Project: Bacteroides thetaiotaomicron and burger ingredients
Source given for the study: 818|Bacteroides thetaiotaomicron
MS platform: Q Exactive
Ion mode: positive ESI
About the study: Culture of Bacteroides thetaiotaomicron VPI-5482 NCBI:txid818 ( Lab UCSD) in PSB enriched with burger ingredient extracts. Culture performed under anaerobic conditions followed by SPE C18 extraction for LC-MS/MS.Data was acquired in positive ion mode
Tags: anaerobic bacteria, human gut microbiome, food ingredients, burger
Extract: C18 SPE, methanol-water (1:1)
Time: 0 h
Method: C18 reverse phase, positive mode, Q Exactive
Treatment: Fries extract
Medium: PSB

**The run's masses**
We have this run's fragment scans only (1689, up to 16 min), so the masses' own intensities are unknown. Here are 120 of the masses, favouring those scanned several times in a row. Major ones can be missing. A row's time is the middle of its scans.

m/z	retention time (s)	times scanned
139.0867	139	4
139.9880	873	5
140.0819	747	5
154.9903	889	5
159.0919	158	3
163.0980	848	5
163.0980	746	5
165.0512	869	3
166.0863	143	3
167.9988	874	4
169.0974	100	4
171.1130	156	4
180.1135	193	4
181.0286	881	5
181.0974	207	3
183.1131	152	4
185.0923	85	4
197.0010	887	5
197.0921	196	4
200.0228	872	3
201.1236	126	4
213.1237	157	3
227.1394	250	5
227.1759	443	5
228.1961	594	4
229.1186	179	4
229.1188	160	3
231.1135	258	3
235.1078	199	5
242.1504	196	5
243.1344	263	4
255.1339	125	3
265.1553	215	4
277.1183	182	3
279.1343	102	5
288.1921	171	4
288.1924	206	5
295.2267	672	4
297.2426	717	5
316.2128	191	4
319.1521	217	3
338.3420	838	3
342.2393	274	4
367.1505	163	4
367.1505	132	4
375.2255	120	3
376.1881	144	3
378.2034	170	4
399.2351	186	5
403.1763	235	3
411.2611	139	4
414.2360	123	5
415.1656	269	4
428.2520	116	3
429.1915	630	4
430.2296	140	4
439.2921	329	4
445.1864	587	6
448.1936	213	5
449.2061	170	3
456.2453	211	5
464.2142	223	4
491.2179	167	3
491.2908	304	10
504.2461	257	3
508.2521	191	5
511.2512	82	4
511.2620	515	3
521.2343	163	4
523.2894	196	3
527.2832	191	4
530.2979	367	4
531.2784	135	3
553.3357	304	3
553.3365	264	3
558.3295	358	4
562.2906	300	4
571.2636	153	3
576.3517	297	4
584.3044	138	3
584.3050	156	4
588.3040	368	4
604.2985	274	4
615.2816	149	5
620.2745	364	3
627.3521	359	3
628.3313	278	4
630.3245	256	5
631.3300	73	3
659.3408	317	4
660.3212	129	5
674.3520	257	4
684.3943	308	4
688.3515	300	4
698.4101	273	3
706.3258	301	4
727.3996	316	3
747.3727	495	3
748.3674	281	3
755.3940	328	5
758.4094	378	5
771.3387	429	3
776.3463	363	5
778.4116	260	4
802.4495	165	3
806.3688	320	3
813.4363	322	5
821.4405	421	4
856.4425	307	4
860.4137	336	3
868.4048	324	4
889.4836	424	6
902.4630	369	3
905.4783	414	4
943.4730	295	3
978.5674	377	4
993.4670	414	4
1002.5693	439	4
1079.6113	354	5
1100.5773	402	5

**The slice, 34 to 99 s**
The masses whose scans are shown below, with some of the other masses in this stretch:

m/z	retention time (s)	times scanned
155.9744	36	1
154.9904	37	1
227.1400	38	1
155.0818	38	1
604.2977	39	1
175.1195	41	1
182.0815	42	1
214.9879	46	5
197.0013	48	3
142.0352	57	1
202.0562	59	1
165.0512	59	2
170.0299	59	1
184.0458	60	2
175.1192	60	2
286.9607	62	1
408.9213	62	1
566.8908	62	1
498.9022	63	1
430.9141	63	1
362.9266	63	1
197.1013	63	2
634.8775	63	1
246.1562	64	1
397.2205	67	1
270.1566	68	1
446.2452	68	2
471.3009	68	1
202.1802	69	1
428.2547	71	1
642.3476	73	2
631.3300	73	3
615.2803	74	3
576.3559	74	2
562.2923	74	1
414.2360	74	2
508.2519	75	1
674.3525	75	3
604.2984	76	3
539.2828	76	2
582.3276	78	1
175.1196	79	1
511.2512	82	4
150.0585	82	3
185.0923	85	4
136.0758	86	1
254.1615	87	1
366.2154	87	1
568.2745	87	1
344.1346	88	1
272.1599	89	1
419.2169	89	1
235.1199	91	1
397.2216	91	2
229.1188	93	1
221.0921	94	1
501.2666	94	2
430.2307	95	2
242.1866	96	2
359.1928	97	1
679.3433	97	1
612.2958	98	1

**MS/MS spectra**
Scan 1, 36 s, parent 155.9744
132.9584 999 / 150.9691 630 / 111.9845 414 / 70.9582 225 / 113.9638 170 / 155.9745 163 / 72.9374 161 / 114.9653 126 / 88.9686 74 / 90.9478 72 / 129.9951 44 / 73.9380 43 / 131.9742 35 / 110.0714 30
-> Reads as inorganic or metal-containing ion. Estimated probability 0.80.

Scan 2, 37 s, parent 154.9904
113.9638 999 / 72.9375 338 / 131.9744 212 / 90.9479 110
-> Reads as inorganic or metal-containing ion. Estimated probability 0.80.

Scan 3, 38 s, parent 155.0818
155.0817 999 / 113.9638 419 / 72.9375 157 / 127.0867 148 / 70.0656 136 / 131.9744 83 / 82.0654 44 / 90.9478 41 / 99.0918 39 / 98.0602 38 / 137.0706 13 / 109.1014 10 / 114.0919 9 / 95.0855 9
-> Composition C7H11N2O2+; not identified further.

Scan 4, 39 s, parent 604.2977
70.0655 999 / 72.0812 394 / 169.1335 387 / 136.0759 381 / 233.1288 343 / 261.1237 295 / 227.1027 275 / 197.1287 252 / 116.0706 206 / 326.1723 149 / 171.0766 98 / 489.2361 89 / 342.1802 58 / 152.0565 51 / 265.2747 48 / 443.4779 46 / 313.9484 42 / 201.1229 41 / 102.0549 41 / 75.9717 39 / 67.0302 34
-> Tentatively beta-casochemotide-1, CC(C)C(NC(=O)C1CCCN1C(=O)C(N)Cc1ccc(O)cc1)C(=O)NC(CCC(=O)O)C(=O)N1CCCC1C(=O)O or a related isomer (C29H41N5O9, [M+H]+). Estimated probability 0.53.
Chance of each structure for C29H41N5O9 [M+H]+:
  beta-casochemotide-1, CC(C)C(NC(=O)C1CCCN1C(=O)C(N)Cc1ccc(O)cc1)C(=O)NC(CCC(=O)O)C(=O)N1CCCC1C(=O)O 0.44
  none of these 0.56
Peak formulas, by exact mass:
  489.2361 = C24H33N4O7+
  342.1802 = C19H24N3O3+
  326.1723 = C15H24N3O5+
  261.1237 = C14H17N2O3+
  233.1288 = C13H17N2O2+
  227.1027 = C10H15N2O4+
  201.1229 = C9H17N2O3+
  197.1287 = C10H17N2O2+
  171.0766 = C7H11N2O3+
  169.1335 = C9H17N2O+
  136.0759 = C8H10NO+
  116.0706 = C5H10NO2+
  102.0549 = C4H8NO2+
  72.0812 = C4H10N+
  70.0655 = C4H8N+

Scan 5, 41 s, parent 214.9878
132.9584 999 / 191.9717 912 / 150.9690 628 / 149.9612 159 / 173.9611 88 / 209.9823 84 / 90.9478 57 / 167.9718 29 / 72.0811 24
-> Reads as inorganic or metal-containing ion. Estimated probability 0.80.

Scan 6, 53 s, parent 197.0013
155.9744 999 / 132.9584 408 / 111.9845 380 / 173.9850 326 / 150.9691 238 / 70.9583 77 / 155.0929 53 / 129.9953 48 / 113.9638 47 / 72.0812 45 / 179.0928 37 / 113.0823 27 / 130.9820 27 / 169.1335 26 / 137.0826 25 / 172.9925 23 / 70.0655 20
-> Reads as inorganic or metal-containing ion. Estimated probability 0.80.

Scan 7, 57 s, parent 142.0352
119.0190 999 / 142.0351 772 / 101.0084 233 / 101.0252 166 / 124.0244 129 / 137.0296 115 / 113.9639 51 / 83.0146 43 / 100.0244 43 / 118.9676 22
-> Reads as magnesium adduct ion (MgC4H8NO3+). Estimated probability 0.95.

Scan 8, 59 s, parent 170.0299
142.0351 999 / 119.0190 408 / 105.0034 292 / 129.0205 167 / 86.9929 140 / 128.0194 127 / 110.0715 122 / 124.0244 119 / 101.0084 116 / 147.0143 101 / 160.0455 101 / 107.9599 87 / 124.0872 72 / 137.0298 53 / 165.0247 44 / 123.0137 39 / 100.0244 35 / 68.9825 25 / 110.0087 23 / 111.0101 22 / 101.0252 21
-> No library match. No confident formula. Mass differences fit CO to 142.0351, C2H2O to 128.0194, CH2O2 to 124.0244.

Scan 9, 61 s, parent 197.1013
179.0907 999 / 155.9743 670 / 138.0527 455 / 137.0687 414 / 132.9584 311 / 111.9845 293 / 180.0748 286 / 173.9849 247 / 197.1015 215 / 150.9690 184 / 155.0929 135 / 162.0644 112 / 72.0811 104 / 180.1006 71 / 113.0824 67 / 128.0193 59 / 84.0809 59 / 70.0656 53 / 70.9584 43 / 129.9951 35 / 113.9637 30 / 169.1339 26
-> Tentatively Arginine, NC(N)=NCCCC(N)C(=O)O or a related isomer (C6H14N4O2, [M+Na]+). Estimated probability 0.60. Likely class: Carboxylic acids and derivatives.
Chance of each structure for C6H14N4O2 [M+Na]+:
  Arginine, NC(N)=NCCCC(N)C(=O)O 0.36
  none of these 0.64
Peak formulas, by exact mass:
  197.1015 = precursor
  180.0748 = C6H11N3NaO2+
  179.0907 = C6H12N4NaO+
  155.0929 = C6H11N4O+
  138.0527 = C5H9NNaO2+
  137.0687 = C5H10N2NaO+
  113.0824 = C4H9N4+
  84.0809 = C5H10N+
  72.0811 = C4H10N+
  70.0656 = C4H8N+

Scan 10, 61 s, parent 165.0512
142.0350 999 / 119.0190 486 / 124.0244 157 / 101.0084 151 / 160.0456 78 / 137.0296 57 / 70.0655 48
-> Reads as magnesium adduct ion (MgC6H9N2O2+). Estimated probability 0.94.

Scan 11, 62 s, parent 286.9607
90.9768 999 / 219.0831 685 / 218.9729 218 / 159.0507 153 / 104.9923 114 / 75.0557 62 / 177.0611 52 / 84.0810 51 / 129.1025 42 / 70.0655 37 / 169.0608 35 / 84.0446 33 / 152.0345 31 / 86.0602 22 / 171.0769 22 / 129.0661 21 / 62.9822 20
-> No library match. No confident formula. Low-mass fragments fit 84.0810 C5H10N+, 75.0557 C2H7N2O+.

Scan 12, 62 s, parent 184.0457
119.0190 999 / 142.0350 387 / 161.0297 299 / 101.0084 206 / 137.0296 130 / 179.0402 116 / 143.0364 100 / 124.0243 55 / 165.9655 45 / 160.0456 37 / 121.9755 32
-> Reads as magnesium adduct ion (MgC6H10NO4+). Estimated probability 0.63.

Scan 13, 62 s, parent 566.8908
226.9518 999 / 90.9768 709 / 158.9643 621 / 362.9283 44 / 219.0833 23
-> Reads as salt cluster ion. Estimated probability 0.80.

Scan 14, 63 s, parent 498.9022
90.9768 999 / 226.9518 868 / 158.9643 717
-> Reads as salt cluster ion. Estimated probability 0.96.

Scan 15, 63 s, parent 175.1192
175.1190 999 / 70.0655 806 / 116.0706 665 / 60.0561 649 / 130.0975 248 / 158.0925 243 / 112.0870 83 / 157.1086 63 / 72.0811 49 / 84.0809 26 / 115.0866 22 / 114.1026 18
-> Appears at about the same time as scan 9, and the two masses fit one molecule, C6H14N4O2, as [M+Na]+ there and [M+H]+ here. C6H14N4O2, seen as [M+H]+. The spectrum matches Arginine, N=C(N)NCCCC(N)C(=O)O (MSI level 2). (Organic acids and derivatives / Carboxylic acids and derivatives).
Peak formulas, by exact mass:
  175.1190 = precursor
  158.0925 = C6H12N3O2+
  157.1086 = C6H13N4O+
  130.0975 = C5H12N3O+
  116.0706 = C5H10NO2+ (*CCCC(N)C(=O)O)
  115.0866 = C5H11N2O+
  114.1026 = C5H12N3+
  112.0870 = C5H10N3+
  72.0811 = C4H10N+
  70.0655 = C4H8N+

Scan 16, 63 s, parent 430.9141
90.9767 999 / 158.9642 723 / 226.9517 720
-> Reads as salt cluster ion. Estimated probability 0.84.

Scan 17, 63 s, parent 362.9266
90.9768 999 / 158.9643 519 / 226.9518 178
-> Reads as salt cluster ion. Estimated probability 0.80.

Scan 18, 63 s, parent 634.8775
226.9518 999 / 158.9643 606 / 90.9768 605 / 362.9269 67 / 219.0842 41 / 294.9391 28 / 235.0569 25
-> Reads as salt cluster ion. Estimated probability 0.80.

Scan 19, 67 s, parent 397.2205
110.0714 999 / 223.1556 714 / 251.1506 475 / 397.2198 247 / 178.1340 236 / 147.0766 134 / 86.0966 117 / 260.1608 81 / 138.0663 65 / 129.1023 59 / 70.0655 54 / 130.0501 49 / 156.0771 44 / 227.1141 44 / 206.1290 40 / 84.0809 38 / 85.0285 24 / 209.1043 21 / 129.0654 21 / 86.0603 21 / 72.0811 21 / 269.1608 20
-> Tentatively CC(C)CC(NC(=O)C(N)Cc1cnc[nH]1)C(=O)NC(CCC(N)=O)C(=O)O or a related isomer (C17H28N6O5, [M+H]+). Estimated probability 0.51.
Chance of each structure for C17H28N6O5 [M+H]+:
  CC(C)CC(NC(=O)C(N)Cc1cnc[nH]1)C(=O)NC(CCC(N)=O)C(=O)O 0.06
  CCC(C)C(NC(=O)C(N)Cc1cnc[nH]1)C(=O)NC(CCC(N)=O)C(=O)O 0.04
  none of these 0.90
Peak formulas, by exact mass:
  397.2198 = precursor
  260.1608 = C11H22N3O4+
  251.1506 = C12H19N4O2+
  227.1141 = C9H15N4O3+
  223.1556 = C11H19N4O+
  178.1340 = C10H16N3+
  156.0771 = C6H10N3O2+
  147.0766 = C5H11N2O3+
  138.0663 = C6H8N3O+
  130.0501 = C5H8NO3+
  129.1023 = C6H13N2O+
  110.0714 = C5H8N3+
  86.0966 = C5H12N+
  70.0655 = C4H8N+

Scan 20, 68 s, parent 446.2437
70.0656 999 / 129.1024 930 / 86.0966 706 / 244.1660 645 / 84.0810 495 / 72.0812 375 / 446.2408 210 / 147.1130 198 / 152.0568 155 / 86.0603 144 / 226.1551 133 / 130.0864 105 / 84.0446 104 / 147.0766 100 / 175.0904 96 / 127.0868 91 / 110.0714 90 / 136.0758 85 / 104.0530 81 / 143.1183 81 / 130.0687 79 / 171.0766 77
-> Ion C19H36N5O5S+, likely [M+H]+ of C19H35N5O5S; structure open. Estimated probability 0.79.
Chance of each structure for C19H35N5O5S [M+H]+:
  CSCCC(N)C(=O)NC(C)C(=O)N1CCCC1C(=O)NC(CCCCN)C(=O)O (in silico) 0.07
  CSCCC(NC(=O)C(C)N)C(=O)N1CCCC1C(=O)NC(CCCCN)C(=O)O (in silico) 0.03
  none of these 0.90
Peak formulas, by exact mass:
  446.2408 = precursor
  244.1660 = C11H22N3O3+
  226.1551 = C11H20N3O2+
  175.0904 = C7H15N2OS+
  171.0766 = C7H11N2O3+
  152.0568 = C5H6N5O+
  147.1130 = C6H15N2O2+
  147.0766 = C5H11N2O3+
  143.1183 = C7H15N2O+
  136.0758 = C8H10NO+
  130.0864 = C6H12NO2+
  130.0687 = C6H12NS+
  129.1024 = C6H13N2O+
  127.0868 = C6H11N2O+
  110.0714 = C5H8N3+
  104.0530 = C4H10NS+
  86.0966 = C5H12N+
  86.0603 = C4H8NO+
  84.0810 = C5H10N+
  84.0446 = C4H6NO+
  72.0812 = C4H10N+
  70.0656 = C4H8N+

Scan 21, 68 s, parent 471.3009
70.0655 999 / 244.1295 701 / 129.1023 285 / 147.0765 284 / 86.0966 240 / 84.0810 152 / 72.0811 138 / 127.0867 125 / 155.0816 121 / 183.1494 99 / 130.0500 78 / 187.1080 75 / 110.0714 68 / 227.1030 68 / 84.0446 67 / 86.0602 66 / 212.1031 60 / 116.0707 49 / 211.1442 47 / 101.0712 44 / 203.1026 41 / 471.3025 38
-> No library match. No confident formula. Low-mass fragments fit 155.0816 C7H11N2O2+, 147.0765 C5H11N2O3+, 130.0500 C5H8NO3+, 129.1023 C6H13N2O+, 127.0867 C6H11N2O+, 110.0714 C5H8N3+, 86.0966 C5H12N+, 86.0602 C4H8NO+, 84.0810 C5H10N+, 84.0446 C4H6NO+, 72.0811 C4H10N+, 70.0655 C4H8N+.

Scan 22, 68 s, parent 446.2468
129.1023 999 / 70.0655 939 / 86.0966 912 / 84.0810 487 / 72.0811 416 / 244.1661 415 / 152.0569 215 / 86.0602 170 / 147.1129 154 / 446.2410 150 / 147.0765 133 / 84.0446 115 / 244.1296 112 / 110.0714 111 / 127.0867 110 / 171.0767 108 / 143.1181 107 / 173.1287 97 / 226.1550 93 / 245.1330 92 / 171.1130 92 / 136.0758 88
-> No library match. No confident formula. Low-mass fragments fit 173.1287 C8H17N2O2+, 171.0767 C7H11N2O3+, 147.1129 C6H15N2O2+, 147.0765 C5H11N2O3+, 143.1181 C7H15N2O+, 136.0758 C8H10NO+, 129.1023 C6H13N2O+, 127.0867 C6H11N2O+, 110.0714 C5H8N3+, 86.0966 C5H12N+, 86.0602 C4H8NO+, 84.0810 C5H10N+, 84.0446 C4H6NO+, 72.0811 C4H10N+, 70.0655 C4H8N+.

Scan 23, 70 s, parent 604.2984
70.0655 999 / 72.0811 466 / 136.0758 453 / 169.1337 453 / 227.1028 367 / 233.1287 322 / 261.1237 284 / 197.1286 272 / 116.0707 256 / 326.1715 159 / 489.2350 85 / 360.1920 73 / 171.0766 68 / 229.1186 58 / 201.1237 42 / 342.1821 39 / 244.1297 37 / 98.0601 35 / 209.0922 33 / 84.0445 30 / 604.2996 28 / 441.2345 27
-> Tentatively beta-casochemotide-1, CC(C)C(NC(=O)C1CCCN1C(=O)C(N)Cc1ccc(O)cc1)C(=O)NC(CCC(=O)O)C(=O)N1CCCC1C(=O)O or a related isomer (C29H41N5O9, [M+H]+). Estimated probability 0.53.
Chance of each structure for C29H41N5O9 [M+H]+:
  beta-casochemotide-1, CC(C)C(NC(=O)C1CCCN1C(=O)C(N)Cc1ccc(O)cc1)C(=O)NC(CCC(=O)O)C(=O)N1CCCC1C(=O)O 0.45
  none of these 0.55
Peak formulas, by exact mass:
  604.2996 = precursor
  489.2350 = C24H33N4O7+
  360.1920 = C19H26N3O4+
  326.1715 = C15H24N3O5+
  261.1237 = C14H17N2O3+
  233.1287 = C13H17N2O2+
  229.1186 = C10H17N2O4+
  227.1028 = C10H15N2O4+
  201.1237 = C9H17N2O3+
  197.1286 = C10H17N2O2+
  171.0766 = C7H11N2O3+
  169.1337 = C9H17N2O+
  136.0758 = C8H10NO+
  116.0707 = C5H10NO2+
  72.0811 = C4H10N+
  70.0655 = C4H8N+

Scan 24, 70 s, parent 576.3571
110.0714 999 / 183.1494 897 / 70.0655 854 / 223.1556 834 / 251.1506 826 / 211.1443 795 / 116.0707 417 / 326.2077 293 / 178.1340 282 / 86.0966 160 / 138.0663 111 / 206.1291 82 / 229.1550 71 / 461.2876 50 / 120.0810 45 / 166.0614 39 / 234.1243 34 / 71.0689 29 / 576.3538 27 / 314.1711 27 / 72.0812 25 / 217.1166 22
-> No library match. No confident formula. Low-mass fragments fit 138.0663 C6H8N3O+, 116.0707 C5H10NO2+, 110.0714 C5H8N3+, 86.0966 C5H12N+, 70.0655 C4H8N+.

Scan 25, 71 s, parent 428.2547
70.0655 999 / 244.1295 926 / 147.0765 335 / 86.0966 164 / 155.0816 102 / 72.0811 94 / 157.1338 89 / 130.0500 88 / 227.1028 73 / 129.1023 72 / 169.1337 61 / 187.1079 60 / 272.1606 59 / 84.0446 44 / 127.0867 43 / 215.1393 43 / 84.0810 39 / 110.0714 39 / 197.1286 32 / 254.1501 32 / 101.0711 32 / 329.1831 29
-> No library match. Formula candidates: C24H34N3O4+, score 0.71. The first would be C24H33N3O4 as [M+H]+. Assuming C24H34N3O4+: fragments: 272.1606 C12H22N3O4+, 244.1295 C10H18N3O4+, 227.1028 C10H15N2O4+, 215.1393 C10H19N2O3+, 187.1079 C8H15N2O3+, 169.1337 C9H17N2O+, 157.1338 C8H17N2O+, 155.0816 C7H11N2O2+, 147.0765 C5H11N2O3+, 130.0500 C5H8NO3+, 129.1023 C6H13N2O+, 127.0867 C6H11N2O+, 86.0966 C5H12N+, 84.0446 C4H6NO+, 72.0811 C4H10N+, 70.0655 C4H8N+.

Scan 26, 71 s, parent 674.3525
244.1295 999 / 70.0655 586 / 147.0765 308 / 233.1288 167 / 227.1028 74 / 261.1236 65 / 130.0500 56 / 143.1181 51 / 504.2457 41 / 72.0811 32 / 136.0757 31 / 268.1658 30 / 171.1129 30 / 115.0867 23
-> Tentatively CC(N)C(=O)NC(C(=O)N1CCCC1C(=O)NC(Cc1ccc(O)cc1)C(=O)N1CCCC1C(=O)NC(CCC(N)=O)C(=O)O)C(C)C or a related isomer (C32H47N7O9, [M+H]+). Estimated probability 0.52.
Chance of each structure for C32H47N7O9 [M+H]+:
  CC(N)C(=O)NC(C(=O)N1CCCC1C(=O)NC(Cc1ccc(O)cc1)C(=O)N1CCCC1C(=O)NC(CCC(N)=O)C(=O)O)C(C)C 0.34
  none of these 0.66
Peak formulas, by exact mass:
  504.2457 = C24H34N5O7+
  261.1236 = C14H17N2O3+
  244.1295 = C10H18N3O4+
  233.1288 = C13H17N2O2+
  227.1028 = C10H15N2O4+
  147.0765 = C5H11N2O3+
  143.1181 = C7H15N2O+
  130.0500 = C5H8NO3+
  70.0655 = C4H8N+

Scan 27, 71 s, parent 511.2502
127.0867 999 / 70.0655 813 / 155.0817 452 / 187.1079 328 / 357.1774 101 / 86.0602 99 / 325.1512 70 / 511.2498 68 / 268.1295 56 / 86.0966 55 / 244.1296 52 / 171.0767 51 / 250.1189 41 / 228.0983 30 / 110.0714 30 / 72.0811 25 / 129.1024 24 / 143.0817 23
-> Tentatively CC(NC(=O)C1CCCN1C(=O)CNC(=O)C1CC(O)CN1C(=O)C1CCCN1C(=O)CN)C(=O)O or a related isomer (C22H34N6O8, [M+H]+). Estimated probability 0.65. Likely class: Polypeptides.
Peak formulas, by exact mass:
  511.2498 = precursor
  357.1774 = C15H25N4O6+
  325.1512 = C14H21N4O5+
  268.1295 = C12H18N3O4+
  250.1189 = C12H16N3O3+
  244.1296 = C10H18N3O4+
  187.1079 = C8H15N2O3+
  171.0767 = C7H11N2O3+
  155.0817 = C7H11N2O2+
  127.0867 = C6H11N2O+
  86.0966 = C5H12N+
  86.0602 = C4H8NO+
  70.0655 = C4H8N+

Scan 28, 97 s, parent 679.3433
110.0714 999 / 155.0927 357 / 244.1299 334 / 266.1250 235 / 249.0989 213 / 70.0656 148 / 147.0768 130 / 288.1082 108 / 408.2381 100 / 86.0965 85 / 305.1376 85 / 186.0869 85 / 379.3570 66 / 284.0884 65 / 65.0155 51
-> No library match. No confident formula. Low-mass fragments fit 155.0927 C6H11N4O+, 147.0768 C5H11N2O3+, 110.0714 C5H8N3+, 86.0965 C5H12N+, 70.0656 C4H8N+.

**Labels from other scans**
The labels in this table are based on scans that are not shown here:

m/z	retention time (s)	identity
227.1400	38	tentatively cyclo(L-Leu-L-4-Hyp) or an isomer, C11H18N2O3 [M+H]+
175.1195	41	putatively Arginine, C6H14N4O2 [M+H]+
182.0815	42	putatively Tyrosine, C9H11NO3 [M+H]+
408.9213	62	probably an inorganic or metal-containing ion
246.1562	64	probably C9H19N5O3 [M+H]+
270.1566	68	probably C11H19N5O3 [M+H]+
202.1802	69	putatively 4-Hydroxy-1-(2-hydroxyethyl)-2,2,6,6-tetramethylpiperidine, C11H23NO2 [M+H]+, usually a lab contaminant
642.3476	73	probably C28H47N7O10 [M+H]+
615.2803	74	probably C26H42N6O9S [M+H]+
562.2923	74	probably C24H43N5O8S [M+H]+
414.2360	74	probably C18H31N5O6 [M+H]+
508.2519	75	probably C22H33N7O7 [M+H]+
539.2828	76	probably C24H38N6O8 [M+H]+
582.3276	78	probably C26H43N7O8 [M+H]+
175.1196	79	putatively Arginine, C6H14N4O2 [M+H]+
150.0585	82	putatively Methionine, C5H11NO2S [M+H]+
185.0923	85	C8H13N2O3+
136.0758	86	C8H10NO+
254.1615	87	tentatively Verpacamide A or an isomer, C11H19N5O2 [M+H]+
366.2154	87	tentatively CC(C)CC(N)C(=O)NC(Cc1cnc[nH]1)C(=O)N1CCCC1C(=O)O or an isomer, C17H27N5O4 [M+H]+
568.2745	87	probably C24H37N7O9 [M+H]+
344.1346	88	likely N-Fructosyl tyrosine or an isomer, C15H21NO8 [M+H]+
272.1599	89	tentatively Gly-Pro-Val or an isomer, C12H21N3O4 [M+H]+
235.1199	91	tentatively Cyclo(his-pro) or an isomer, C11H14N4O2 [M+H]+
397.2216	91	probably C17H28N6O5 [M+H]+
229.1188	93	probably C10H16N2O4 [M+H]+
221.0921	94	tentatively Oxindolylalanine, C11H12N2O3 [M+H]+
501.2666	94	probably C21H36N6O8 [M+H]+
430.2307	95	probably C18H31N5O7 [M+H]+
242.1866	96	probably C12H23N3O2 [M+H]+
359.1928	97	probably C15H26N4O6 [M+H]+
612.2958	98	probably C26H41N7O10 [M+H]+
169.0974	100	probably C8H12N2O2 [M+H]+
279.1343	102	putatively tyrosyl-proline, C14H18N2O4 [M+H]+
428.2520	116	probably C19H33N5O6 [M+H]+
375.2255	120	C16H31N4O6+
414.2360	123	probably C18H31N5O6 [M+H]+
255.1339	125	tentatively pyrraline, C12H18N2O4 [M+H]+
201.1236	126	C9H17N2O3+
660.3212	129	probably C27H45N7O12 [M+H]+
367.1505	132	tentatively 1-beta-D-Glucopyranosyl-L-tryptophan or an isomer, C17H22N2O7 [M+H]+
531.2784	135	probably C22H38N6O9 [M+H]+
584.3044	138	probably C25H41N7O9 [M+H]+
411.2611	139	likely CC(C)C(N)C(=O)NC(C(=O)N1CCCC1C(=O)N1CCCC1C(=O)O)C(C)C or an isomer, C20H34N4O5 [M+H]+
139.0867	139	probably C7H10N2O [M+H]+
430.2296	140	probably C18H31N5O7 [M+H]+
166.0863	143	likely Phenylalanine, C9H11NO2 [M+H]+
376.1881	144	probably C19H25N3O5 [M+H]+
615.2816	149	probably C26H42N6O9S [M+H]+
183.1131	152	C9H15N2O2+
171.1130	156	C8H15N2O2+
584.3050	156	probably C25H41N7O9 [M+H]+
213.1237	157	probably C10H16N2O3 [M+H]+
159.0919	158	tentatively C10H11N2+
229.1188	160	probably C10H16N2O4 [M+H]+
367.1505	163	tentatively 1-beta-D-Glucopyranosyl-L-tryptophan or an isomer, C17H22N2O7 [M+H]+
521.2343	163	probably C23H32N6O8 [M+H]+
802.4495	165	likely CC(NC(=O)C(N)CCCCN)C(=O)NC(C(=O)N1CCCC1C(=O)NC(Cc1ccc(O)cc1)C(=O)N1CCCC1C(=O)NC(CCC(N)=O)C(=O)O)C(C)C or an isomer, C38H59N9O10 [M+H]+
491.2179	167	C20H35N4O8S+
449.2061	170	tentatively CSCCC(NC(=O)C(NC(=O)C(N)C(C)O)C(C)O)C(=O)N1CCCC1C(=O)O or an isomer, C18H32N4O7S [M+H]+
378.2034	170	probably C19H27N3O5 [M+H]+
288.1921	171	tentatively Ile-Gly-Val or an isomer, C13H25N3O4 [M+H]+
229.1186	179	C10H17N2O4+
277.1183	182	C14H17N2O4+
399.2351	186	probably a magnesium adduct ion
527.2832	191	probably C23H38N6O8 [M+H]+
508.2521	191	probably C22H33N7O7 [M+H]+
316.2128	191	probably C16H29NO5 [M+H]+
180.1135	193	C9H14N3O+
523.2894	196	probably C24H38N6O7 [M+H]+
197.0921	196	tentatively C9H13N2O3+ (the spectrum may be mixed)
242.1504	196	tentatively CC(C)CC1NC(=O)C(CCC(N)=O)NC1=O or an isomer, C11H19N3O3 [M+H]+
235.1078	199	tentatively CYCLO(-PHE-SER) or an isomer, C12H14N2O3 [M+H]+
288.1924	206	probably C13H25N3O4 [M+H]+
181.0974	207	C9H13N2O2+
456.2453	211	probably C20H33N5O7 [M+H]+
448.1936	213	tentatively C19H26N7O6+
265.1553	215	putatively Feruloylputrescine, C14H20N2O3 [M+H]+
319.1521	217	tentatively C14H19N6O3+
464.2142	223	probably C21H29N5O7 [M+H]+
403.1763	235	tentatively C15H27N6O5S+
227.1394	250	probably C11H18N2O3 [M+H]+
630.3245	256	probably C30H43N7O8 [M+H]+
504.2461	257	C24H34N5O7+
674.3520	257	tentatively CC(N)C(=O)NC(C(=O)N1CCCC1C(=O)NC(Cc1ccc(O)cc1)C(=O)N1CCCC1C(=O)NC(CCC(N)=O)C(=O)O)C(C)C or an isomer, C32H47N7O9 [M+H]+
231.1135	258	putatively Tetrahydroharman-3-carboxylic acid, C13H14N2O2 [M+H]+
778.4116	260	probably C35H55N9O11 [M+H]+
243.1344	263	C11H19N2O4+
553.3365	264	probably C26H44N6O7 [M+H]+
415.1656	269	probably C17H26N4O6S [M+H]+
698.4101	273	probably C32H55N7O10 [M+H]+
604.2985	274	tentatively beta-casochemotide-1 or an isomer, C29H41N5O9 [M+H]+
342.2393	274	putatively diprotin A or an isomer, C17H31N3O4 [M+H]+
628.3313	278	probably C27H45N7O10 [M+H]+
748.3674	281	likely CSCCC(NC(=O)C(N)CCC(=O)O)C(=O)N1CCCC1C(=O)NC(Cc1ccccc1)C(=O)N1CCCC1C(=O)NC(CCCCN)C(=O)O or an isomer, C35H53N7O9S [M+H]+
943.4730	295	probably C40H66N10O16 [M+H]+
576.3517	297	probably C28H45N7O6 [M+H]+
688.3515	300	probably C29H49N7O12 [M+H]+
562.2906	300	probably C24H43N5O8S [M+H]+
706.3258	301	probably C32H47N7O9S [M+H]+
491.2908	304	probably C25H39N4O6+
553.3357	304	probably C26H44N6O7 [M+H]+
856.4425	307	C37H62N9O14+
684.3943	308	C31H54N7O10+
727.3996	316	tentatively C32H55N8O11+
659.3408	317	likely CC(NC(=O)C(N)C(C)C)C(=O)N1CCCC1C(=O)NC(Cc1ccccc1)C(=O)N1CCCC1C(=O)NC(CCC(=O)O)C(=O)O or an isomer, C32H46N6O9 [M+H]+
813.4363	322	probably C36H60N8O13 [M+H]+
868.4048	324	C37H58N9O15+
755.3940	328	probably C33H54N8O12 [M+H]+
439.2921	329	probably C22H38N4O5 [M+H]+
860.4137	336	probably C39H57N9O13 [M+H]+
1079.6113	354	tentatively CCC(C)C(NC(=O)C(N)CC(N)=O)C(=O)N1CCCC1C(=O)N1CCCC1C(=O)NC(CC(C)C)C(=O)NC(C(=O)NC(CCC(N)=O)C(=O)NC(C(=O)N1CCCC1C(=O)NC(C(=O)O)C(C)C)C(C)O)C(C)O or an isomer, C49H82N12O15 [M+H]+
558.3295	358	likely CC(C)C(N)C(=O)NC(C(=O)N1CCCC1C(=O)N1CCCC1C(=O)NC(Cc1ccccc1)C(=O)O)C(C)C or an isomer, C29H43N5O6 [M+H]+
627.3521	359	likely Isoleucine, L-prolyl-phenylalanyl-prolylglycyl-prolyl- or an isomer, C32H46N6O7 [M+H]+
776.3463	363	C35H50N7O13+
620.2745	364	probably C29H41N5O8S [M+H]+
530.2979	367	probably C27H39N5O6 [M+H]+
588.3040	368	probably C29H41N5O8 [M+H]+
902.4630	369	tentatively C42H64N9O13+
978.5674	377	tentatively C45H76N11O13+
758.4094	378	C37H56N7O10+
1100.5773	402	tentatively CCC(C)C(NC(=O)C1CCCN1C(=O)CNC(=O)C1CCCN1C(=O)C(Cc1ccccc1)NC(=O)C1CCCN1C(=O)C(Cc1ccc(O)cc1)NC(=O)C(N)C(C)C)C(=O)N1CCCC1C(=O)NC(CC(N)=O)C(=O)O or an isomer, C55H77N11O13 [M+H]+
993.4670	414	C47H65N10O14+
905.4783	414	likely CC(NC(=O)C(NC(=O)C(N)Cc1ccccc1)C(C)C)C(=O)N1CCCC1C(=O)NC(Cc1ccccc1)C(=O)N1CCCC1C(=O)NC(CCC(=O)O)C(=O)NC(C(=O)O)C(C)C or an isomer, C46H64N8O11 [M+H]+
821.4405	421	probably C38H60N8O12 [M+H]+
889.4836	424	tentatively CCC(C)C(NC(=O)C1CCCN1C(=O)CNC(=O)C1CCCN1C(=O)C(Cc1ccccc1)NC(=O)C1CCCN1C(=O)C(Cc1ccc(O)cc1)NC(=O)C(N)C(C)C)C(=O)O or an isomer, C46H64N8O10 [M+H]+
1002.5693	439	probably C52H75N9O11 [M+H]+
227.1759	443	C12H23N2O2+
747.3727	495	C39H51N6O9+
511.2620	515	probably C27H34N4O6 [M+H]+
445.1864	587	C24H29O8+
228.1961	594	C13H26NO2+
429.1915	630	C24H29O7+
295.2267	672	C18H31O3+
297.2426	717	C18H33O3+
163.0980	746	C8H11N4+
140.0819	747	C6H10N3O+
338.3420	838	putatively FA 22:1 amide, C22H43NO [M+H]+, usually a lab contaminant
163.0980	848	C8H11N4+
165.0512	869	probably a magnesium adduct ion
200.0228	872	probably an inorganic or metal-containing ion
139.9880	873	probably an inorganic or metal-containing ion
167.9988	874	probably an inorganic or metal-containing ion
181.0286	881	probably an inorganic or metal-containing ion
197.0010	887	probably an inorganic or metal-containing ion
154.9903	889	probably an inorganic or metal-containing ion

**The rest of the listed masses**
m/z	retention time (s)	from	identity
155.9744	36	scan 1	probably an inorganic or metal-containing ion
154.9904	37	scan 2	probably an inorganic or metal-containing ion
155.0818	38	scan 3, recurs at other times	probably C7H11N2O2+ (perhaps background, or a peak's tail)
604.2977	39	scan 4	tentatively beta-casochemotide-1 or an isomer, C29H41N5O9 [M+H]+
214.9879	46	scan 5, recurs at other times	probably an inorganic or metal-containing ion (perhaps background, or a peak's tail)
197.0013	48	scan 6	probably an inorganic or metal-containing ion
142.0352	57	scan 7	probably a magnesium adduct ion
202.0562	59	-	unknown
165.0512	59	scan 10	probably a magnesium adduct ion
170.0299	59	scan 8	unknown
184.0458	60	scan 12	probably a magnesium adduct ion
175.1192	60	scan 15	putatively Arginine, C6H14N4O2 [M+H]+
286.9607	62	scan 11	unknown
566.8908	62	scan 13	probably a salt cluster ion
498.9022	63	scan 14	probably a salt cluster ion
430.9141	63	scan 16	probably a salt cluster ion
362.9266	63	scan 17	probably a salt cluster ion
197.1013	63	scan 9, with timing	probably [M+Na]+ of the molecule that gives 175.1192 (putatively Arginine)
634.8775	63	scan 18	probably a salt cluster ion
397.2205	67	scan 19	tentatively CC(C)CC(NC(=O)C(N)Cc1cnc[nH]1)C(=O)NC(CCC(N)=O)C(=O)O or an isomer, C17H28N6O5 [M+H]+
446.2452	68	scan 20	probably C19H35N5O5S [M+H]+
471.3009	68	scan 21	unknown
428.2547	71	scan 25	unknown
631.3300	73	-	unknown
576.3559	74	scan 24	unknown
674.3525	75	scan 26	tentatively CC(N)C(=O)NC(C(=O)N1CCCC1C(=O)NC(Cc1ccc(O)cc1)C(=O)N1CCCC1C(=O)NC(CCC(N)=O)C(=O)O)C(C)C or an isomer, C32H47N7O9 [M+H]+
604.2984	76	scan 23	tentatively beta-casochemotide-1 or an isomer, C29H41N5O9 [M+H]+
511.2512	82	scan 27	tentatively CC(NC(=O)C1CCCN1C(=O)CNC(=O)C1CC(O)CN1C(=O)C1CCCN1C(=O)CN)C(=O)O or an isomer, C22H34N6O8 [M+H]+
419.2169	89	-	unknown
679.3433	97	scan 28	unknown
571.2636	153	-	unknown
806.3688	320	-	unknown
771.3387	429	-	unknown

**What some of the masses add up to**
- At 60 s, 2 masses probably come from one molecule, putatively Arginine (C6H14N4O2): 175.1192 [M+H]+ and 197.1013 [M+Na]+.